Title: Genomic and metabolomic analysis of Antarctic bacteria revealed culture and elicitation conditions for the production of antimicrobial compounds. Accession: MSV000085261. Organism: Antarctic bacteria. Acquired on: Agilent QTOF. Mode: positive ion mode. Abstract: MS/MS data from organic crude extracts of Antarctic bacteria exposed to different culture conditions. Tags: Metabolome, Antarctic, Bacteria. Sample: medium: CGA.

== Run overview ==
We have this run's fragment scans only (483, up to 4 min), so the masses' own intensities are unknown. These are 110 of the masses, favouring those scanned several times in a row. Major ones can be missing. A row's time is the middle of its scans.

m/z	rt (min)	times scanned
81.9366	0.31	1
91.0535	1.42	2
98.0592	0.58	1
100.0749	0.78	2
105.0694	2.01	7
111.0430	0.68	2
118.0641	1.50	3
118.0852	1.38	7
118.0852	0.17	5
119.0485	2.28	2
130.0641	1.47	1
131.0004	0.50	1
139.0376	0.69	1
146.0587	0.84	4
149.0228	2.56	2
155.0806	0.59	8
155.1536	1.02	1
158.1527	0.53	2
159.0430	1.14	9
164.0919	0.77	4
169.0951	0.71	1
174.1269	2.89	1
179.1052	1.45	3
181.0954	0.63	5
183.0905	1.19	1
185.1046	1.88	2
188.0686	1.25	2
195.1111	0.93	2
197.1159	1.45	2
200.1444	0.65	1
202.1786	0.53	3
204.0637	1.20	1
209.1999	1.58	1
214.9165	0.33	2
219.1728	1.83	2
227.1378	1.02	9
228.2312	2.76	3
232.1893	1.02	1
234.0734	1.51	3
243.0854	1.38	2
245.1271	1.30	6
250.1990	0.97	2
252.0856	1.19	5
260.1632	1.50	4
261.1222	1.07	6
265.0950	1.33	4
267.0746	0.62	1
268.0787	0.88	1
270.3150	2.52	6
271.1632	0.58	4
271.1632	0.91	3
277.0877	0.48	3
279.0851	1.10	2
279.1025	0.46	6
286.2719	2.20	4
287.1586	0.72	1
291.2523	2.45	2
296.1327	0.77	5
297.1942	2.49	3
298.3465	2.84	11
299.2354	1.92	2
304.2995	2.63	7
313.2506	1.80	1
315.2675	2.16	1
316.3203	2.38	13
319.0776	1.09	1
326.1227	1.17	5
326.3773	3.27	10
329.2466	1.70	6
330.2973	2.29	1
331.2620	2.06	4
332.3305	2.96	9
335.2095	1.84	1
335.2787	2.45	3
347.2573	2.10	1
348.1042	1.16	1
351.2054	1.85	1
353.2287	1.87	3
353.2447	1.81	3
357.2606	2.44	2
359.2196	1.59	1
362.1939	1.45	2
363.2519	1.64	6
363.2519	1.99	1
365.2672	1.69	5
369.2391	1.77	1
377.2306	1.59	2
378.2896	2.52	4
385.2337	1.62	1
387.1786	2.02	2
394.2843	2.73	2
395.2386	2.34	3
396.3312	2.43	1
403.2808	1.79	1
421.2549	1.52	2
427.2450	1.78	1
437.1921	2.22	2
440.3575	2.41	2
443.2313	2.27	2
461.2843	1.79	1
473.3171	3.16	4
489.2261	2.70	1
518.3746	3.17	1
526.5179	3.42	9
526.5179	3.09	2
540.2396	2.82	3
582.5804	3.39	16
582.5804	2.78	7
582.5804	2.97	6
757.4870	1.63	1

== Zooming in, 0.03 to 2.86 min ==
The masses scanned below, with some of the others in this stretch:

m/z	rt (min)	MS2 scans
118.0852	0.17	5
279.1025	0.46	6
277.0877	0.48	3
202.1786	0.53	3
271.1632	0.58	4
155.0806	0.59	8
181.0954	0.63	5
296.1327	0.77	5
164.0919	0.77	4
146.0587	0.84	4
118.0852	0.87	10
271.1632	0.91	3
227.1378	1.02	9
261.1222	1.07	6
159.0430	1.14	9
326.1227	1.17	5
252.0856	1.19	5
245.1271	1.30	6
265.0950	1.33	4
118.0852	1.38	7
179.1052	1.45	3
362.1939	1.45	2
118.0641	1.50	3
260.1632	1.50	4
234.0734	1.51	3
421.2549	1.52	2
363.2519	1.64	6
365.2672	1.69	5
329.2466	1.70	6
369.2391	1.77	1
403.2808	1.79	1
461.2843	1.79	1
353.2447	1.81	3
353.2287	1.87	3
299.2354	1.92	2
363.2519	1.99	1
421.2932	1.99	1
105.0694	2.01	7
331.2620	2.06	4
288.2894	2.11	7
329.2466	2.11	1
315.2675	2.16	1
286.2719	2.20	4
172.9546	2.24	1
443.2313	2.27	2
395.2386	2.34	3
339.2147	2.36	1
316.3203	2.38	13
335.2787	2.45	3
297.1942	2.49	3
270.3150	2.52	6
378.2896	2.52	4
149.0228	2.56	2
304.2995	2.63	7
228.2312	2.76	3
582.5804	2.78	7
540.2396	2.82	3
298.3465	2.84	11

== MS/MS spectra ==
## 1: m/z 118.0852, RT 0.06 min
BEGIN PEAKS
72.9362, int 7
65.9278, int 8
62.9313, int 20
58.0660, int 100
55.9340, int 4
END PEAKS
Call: Ion formula C5H12NO2+; adduct and structure open. Confidence 0.92.
Annotated peaks: 58.0660 = C3H8N+

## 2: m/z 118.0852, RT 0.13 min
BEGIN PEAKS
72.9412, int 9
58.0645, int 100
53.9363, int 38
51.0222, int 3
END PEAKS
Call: Ion formula C5H12NO2+; adduct and structure open. Confidence 0.96.
Annotated peaks: 58.0645 = C3H8N+

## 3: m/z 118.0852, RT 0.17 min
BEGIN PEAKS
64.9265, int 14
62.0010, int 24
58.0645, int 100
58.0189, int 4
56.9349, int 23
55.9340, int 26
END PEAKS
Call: Ion formula C5H12NO2+; adduct and structure open. Confidence 1.00. Class: Carboxylic acids and derivatives.
Annotated peaks: 58.0645 = C3H8N+

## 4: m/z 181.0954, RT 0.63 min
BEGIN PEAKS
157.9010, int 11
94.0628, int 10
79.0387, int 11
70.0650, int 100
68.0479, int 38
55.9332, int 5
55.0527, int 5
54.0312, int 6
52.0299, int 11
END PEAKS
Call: Ion formula C9H13N2O2+; adduct and structure open. Confidence 0.99.
Annotated peaks: 55.0527 = C4H7+; 68.0479 = C4H6N+; 70.0650 = C4H8N+

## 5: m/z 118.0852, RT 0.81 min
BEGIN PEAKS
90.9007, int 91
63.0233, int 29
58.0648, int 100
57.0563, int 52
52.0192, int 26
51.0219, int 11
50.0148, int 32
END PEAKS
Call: Ion formula C5H12NO2+; adduct and structure open. Confidence 0.96.
Annotated peaks: 51.0219 = C4H3+; 52.0192 = C3H2N+; 58.0648 = C3H8N+

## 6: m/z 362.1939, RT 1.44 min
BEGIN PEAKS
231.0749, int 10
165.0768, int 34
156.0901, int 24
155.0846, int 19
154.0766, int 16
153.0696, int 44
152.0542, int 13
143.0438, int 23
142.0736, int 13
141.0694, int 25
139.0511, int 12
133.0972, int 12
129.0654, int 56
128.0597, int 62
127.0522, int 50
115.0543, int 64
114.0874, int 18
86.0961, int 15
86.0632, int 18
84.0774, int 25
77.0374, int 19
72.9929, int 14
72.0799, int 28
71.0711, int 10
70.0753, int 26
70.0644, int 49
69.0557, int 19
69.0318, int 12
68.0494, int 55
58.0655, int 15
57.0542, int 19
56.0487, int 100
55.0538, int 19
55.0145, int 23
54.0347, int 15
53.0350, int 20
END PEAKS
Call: By mass alone: 115.0543 C9H7+, 86.0961 C5H12N+, 72.9929 C2HO3+, 72.0799 C4H10N+, 70.0644 C4H8N+, 68.0494 C4H6N+, 58.0655 C3H8N+, 56.0487 C3H6N+, 55.0538 C4H7+, 54.0347 C3H4N+. Commonly read as 86.0961 (leucine or isoleucine immonium), 70.0644 (proline immonium), though other structures fit.

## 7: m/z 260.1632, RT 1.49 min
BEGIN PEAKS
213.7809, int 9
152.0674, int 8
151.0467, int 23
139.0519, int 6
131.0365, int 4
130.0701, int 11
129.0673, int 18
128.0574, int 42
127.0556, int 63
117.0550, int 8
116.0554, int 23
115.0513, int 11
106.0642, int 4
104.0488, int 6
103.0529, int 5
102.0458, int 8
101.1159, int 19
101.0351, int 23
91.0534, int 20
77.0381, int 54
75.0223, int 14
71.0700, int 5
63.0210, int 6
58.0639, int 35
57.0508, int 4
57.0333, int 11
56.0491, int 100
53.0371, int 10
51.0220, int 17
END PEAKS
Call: Likely formula C16H21NO2 ([M+H]+, ion C16H22NO2+). Confidence 0.91.
Annotated peaks: 51.0220 = C4H3+; 53.0371 = C4H5+; 56.0491 = C3H6N+; 57.0333 = C3H5O+; 58.0639 = C3H8N+; 77.0381 = C6H5+; 91.0534 = C7H7+; 103.0529 = C8H7+; 104.0488 = C7H6N+; 106.0642 = C7H8N+

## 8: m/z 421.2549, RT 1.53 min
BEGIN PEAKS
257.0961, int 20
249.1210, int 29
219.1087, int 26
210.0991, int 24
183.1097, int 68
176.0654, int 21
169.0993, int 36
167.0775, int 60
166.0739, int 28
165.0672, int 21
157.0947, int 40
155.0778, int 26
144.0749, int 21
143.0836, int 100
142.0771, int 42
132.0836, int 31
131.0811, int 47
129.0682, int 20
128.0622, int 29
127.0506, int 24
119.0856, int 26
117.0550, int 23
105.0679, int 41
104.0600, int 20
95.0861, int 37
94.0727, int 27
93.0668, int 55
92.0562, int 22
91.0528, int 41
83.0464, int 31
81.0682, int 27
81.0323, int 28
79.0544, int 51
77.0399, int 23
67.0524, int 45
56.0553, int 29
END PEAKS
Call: Best ion formula, uncertain: C24H37O6+. Some main peaks are unassigned, so the spectrum may be mixed.

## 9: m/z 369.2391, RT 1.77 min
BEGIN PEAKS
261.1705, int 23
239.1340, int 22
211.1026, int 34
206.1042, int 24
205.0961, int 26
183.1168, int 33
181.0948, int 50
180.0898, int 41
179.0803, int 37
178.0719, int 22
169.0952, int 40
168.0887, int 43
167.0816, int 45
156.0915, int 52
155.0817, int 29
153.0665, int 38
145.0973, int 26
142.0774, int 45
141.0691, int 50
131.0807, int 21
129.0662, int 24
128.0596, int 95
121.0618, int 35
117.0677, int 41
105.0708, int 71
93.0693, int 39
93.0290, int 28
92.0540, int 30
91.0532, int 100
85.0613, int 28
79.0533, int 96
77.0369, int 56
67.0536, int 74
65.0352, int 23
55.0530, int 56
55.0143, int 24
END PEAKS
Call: Best ion formula, uncertain: C24H33O3+. Another ion of the same compound would help confirm this. Some main peaks are unassigned, so the spectrum may be mixed.

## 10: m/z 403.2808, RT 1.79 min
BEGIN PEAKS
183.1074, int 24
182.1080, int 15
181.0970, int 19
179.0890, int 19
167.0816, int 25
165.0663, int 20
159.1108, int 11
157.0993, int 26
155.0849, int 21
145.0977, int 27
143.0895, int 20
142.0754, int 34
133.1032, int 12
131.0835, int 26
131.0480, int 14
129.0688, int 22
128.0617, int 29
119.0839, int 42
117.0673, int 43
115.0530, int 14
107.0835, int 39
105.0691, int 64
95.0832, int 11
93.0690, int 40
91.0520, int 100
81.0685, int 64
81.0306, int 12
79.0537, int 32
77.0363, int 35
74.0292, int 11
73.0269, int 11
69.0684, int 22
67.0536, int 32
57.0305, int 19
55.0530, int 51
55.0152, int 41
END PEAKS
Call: Best ion formula, uncertain: C25H39O4+. Another ion of the same compound would help confirm this. Some main peaks are unassigned, so the spectrum may be mixed.

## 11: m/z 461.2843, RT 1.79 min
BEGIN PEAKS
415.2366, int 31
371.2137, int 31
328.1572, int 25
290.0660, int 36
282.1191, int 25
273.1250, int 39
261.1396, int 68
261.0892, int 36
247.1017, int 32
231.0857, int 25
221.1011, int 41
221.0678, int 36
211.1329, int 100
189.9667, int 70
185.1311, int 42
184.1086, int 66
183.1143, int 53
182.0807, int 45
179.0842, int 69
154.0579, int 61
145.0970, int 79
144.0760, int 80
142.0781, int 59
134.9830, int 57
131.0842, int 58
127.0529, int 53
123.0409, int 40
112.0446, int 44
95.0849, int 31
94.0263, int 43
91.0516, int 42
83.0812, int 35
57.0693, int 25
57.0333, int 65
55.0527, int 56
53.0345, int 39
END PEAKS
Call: By mass alone: 57.0693 C4H9+, 57.0333 C3H5O+, 55.0527 C4H7+.

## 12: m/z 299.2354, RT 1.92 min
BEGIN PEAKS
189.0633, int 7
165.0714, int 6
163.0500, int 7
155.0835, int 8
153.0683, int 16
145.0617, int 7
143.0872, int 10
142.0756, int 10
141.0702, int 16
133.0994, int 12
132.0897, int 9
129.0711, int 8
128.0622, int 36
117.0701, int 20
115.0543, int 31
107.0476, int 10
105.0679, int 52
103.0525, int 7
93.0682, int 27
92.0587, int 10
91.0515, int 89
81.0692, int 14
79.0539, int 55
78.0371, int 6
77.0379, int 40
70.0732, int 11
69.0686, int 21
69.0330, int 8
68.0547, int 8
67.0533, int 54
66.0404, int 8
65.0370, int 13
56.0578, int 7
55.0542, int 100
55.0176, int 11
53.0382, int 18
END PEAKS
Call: Best ion formula, uncertain: C21H31O+. Confidence 0.69.
Annotated peaks: 53.0382 = C4H5+; 55.0176 = C3H3O+; 55.0542 = C4H7+; 65.0370 = C5H5+; 67.0533 = C5H7+; 69.0330 = C4H5O+; 69.0686 = C5H9+; 77.0379 = C6H5+; 79.0539 = C6H7+; 81.0692 = C6H9+; 93.0682 = C7H9+; 103.0525 = C8H7+; 105.0679 = C8H9+; 107.0476 = C7H7O+; 115.0543 = C9H7+; 117.0701 = C9H9+; 129.0711 = C10H9+; 133.0994 = C10H13+; 141.0702 = C11H9+; 153.0683 = C12H9+; 155.0835 = C12H11+

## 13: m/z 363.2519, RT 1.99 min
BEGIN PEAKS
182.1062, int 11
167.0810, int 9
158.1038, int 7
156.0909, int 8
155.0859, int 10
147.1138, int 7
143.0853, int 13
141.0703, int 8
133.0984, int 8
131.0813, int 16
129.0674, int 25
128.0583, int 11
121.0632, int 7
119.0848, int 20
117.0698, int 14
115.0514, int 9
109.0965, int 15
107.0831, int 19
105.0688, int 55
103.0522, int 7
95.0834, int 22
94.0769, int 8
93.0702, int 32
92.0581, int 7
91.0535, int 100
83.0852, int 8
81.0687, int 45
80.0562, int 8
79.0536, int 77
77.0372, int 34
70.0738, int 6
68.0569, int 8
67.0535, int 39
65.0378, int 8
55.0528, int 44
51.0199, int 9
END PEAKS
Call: Likely formula C22H34O4 ([M+H]+, ion C22H35O4+). Confidence 0.90.
Annotated peaks: 55.0528 = C4H7+; 65.0378 = C5H5+; 67.0535 = C5H7+; 77.0372 = C6H5+; 79.0536 = C6H7+; 81.0687 = C6H9+; 83.0852 = C6H11+; 91.0535 = C7H7+; 93.0702 = C7H9+; 105.0688 = C8H9+; 117.0698 = C9H9+; 119.0848 = C9H11+; 121.0632 = C8H9O+; 141.0703 = C11H9+; 143.0853 = C11H11+; 155.0859 = C12H11+

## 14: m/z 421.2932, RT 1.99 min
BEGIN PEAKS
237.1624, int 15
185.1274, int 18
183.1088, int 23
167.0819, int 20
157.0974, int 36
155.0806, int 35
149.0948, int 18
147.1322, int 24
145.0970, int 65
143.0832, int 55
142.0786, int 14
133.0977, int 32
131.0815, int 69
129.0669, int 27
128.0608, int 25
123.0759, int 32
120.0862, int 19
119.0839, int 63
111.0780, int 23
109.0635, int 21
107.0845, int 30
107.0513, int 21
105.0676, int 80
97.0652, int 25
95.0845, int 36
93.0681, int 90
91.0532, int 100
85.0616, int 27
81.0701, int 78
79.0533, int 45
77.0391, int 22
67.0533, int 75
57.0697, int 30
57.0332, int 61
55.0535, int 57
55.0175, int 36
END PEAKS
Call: Ion formula C25H41O5+; adduct and structure open. Confidence 0.97.
Annotated peaks: 55.0175 = C3H3O+; 55.0535 = C4H7+; 57.0332 = C3H5O+; 57.0697 = C4H9+; 67.0533 = C5H7+; 77.0391 = C6H5+; 79.0533 = C6H7+; 81.0701 = C6H9+; 91.0532 = C7H7+; 93.0681 = C7H9+; 95.0845 = C7H11+; 97.0652 = C6H9O+; 107.0845 = C8H11+; 109.0635 = C7H9O+; 119.0839 = C9H11+; 149.0948 = C10H13O+

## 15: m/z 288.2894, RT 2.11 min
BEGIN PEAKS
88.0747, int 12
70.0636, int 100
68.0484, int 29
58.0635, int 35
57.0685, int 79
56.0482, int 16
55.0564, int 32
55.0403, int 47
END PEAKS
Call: Best ion formula, uncertain: C17H38NO2+. Confidence 0.78.
Possible structures for C17H34O2 [M+NH4]+ (probability): Isopropyl myristate, CCCCCCCCCCCCCC(=O)OC(C)C 14%; 7-Methyloctyl octanoate, CCCCCCCC(=O)OCCCCCCC(C)C 6%; Nonyl octanoate, CCCCCCCCCOC(=O)CCCCCCC 5%; octyl 7-methyloctanoate, CCCCCCCCOC(=O)CCCCCC(C)C 5%; other 70%
Annotated peaks: 56.0482 = C3H6N+; 57.0685 = C4H9+; 58.0635 = C3H8N+; 68.0484 = C4H6N+; 70.0636 = C4H8N+; 88.0747 = C4H10NO+

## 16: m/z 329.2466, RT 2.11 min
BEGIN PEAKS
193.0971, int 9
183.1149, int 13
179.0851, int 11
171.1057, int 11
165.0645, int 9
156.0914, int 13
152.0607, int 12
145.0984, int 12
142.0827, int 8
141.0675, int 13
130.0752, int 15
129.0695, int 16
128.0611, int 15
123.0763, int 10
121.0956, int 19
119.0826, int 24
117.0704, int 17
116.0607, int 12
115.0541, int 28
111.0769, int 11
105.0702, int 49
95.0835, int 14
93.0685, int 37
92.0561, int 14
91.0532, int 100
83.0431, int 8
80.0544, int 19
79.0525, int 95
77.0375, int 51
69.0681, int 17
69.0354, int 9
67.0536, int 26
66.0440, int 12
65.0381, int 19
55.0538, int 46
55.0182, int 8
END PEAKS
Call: Ion formula C22H33O2+; adduct and structure open. Confidence 1.00.
Annotated peaks: 55.0182 = C3H3O+; 55.0538 = C4H7+; 65.0381 = C5H5+; 67.0536 = C5H7+; 69.0681 = C5H9+; 77.0375 = C6H5+; 79.0525 = C6H7+; 91.0532 = C7H7+; 93.0685 = C7H9+; 105.0702 = C8H9+; 115.0541 = C9H7+; 117.0704 = C9H9+; 129.0695 = C10H9+; 179.0851 = C14H11+; 183.1149 = C14H15+

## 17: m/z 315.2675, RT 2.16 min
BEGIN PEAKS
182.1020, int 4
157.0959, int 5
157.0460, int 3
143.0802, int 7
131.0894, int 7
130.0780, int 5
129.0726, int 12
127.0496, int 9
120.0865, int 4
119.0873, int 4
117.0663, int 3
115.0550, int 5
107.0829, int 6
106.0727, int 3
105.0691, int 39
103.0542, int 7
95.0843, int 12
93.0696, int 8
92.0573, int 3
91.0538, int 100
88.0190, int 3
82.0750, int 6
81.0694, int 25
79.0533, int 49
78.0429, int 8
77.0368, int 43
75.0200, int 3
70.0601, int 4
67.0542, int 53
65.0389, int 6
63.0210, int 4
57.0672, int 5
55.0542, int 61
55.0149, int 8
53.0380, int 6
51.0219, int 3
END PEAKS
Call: Likely formula C22H34O ([M+H]+, ion C22H35O+). Confidence 0.73.
Annotated peaks: 53.0380 = C4H5+; 55.0542 = C4H7+; 65.0389 = C5H5+; 67.0542 = C5H7+; 77.0368 = C6H5+; 79.0533 = C6H7+; 81.0694 = C6H9+; 91.0538 = C7H7+; 93.0696 = C7H9+; 95.0843 = C7H11+; 103.0542 = C8H7+; 105.0691 = C8H9+; 115.0550 = C9H7+

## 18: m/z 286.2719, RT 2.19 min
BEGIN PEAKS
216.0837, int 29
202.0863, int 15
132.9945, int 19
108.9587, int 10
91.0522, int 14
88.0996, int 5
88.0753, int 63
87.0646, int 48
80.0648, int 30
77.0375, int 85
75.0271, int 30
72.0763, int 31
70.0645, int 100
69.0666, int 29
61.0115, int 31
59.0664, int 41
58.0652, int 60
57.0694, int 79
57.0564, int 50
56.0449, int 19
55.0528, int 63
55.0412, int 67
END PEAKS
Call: Likely formula C17H35NO2 ([M+H]+, ion C17H36NO2+). Confidence 0.85.
Annotated peaks: 55.0528 = C4H7+; 57.0694 = C4H9+; 58.0652 = C3H8N+; 70.0645 = C4H8N+; 77.0375 = C6H5+; 88.0753 = C4H10NO+

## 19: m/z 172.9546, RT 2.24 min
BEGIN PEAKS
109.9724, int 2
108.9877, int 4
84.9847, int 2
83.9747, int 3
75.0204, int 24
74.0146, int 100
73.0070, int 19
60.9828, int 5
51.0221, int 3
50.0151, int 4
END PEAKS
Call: Formula only (level 4): ion C7H3Cl2O+; adduct uncertain.

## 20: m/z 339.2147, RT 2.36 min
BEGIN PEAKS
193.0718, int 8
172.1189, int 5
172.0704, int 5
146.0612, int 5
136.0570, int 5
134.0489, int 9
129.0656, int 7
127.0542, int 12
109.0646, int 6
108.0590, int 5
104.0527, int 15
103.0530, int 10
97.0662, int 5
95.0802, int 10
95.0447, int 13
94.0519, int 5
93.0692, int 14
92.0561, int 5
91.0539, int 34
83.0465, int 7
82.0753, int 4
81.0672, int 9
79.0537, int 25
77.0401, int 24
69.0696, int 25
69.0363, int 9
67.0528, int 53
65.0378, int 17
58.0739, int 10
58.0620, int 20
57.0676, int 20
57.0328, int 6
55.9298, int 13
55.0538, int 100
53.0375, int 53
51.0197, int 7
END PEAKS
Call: Likely formula C19H30O5 ([M+H]+, ion C19H31O5+). Confidence 0.83.
Annotated peaks: 53.0375 = C4H5+; 55.0538 = C4H7+; 57.0328 = C3H5O+; 65.0378 = C5H5+; 67.0528 = C5H7+; 69.0696 = C5H9+; 79.0537 = C6H7+; 91.0539 = C7H7+; 93.0692 = C7H9+; 103.0530 = C8H7+; 109.0646 = C7H9O+; 127.0542 = C10H7+

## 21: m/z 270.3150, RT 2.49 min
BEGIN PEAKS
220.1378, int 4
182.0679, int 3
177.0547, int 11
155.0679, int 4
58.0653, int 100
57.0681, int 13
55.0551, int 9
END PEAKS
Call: Ion formula C18H40N+; adduct and structure open. Confidence 0.99. Class: Organonitrogen compounds.
Possible structures (probability): Dimethyldioctylammonium, CCCCCCCC[N+](C)(C)CCCCCCCC as [M]+ 10%; N,N-dimethylhexadecan-1-amine, CCCCCCCCCCCCCCCCN(C)C as [M+H]+ 8%; other 82%
Annotated peaks: 55.0551 = C4H7+; 57.0681 = C4H9+; 58.0653 = C3H8N+

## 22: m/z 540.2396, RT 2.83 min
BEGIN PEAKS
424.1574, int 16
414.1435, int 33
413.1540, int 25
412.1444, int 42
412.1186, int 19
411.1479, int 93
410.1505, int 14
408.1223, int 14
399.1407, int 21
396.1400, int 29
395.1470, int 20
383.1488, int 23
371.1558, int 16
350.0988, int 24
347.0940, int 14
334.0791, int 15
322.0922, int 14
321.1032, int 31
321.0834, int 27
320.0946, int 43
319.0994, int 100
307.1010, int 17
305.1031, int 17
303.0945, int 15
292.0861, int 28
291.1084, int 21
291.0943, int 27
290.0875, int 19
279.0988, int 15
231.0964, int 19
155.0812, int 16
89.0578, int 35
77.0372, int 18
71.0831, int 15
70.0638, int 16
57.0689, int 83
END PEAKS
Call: By mass alone: 89.0578 C4H9O2+, 70.0638 C4H8N+, 57.0689 C4H9+. Commonly read as 89.0578 (polyethylene glycol unit), 70.0638 (proline immonium), though other structures fit.

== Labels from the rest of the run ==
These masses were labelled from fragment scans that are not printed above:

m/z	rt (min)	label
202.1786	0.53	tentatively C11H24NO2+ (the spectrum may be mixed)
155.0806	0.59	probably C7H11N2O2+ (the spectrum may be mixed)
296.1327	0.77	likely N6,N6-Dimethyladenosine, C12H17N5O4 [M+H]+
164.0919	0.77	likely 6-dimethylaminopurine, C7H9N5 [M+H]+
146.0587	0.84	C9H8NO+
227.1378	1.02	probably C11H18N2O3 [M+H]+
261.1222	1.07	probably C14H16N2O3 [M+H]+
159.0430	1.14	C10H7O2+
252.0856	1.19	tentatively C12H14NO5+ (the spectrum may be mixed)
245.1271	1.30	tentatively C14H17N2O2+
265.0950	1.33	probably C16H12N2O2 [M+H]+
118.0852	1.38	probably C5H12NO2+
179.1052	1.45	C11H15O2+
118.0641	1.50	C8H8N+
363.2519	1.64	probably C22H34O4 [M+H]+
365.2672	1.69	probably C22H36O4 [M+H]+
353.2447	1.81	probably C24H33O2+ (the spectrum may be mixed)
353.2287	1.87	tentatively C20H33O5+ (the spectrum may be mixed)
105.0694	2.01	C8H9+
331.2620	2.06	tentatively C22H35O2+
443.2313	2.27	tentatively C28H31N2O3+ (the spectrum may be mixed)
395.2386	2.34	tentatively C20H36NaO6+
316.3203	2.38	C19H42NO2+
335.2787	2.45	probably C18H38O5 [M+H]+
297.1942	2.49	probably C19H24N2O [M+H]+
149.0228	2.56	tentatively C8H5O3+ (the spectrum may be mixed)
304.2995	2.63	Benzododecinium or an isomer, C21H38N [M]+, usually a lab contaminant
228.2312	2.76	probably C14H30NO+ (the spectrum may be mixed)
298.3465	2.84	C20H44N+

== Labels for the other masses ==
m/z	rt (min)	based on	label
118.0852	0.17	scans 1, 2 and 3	C5H12NO2+
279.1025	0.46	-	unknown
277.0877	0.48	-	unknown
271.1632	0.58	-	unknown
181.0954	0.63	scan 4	C9H13N2O2+
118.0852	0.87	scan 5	C5H12NO2+
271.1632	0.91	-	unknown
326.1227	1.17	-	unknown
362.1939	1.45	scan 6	unknown
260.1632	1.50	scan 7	probably C16H21NO2 [M+H]+
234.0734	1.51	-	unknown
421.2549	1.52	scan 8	tentatively C24H37O6+ (the spectrum may be mixed)
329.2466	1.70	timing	probably [M+H-2H2O]+ of the molecule that gives 365.2672 (C22H36O4)
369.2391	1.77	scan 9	tentatively C24H33O3+ (the spectrum may be mixed)
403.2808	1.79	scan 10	tentatively C25H39O4+ (the spectrum may be mixed)
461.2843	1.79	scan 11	unknown
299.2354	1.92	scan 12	tentatively C21H31O+
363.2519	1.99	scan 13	probably C22H34O4 [M+H]+
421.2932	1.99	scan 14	C25H41O5+
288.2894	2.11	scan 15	tentatively C17H38NO2+
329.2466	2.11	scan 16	C22H33O2+
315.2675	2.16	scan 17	probably C22H34O [M+H]+
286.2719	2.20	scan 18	probably C17H35NO2 [M+H]+
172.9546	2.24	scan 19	C7H3Cl2O+
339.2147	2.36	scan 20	probably C19H30O5 [M+H]+
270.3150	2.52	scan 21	C18H40N+
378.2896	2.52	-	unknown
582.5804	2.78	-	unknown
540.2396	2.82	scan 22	unknown

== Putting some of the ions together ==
- At 1.69 min, 2 masses probably come from one molecule, C22H36O4: 365.2672 [M+H]+ and 329.2466 [M+H-2H2O]+.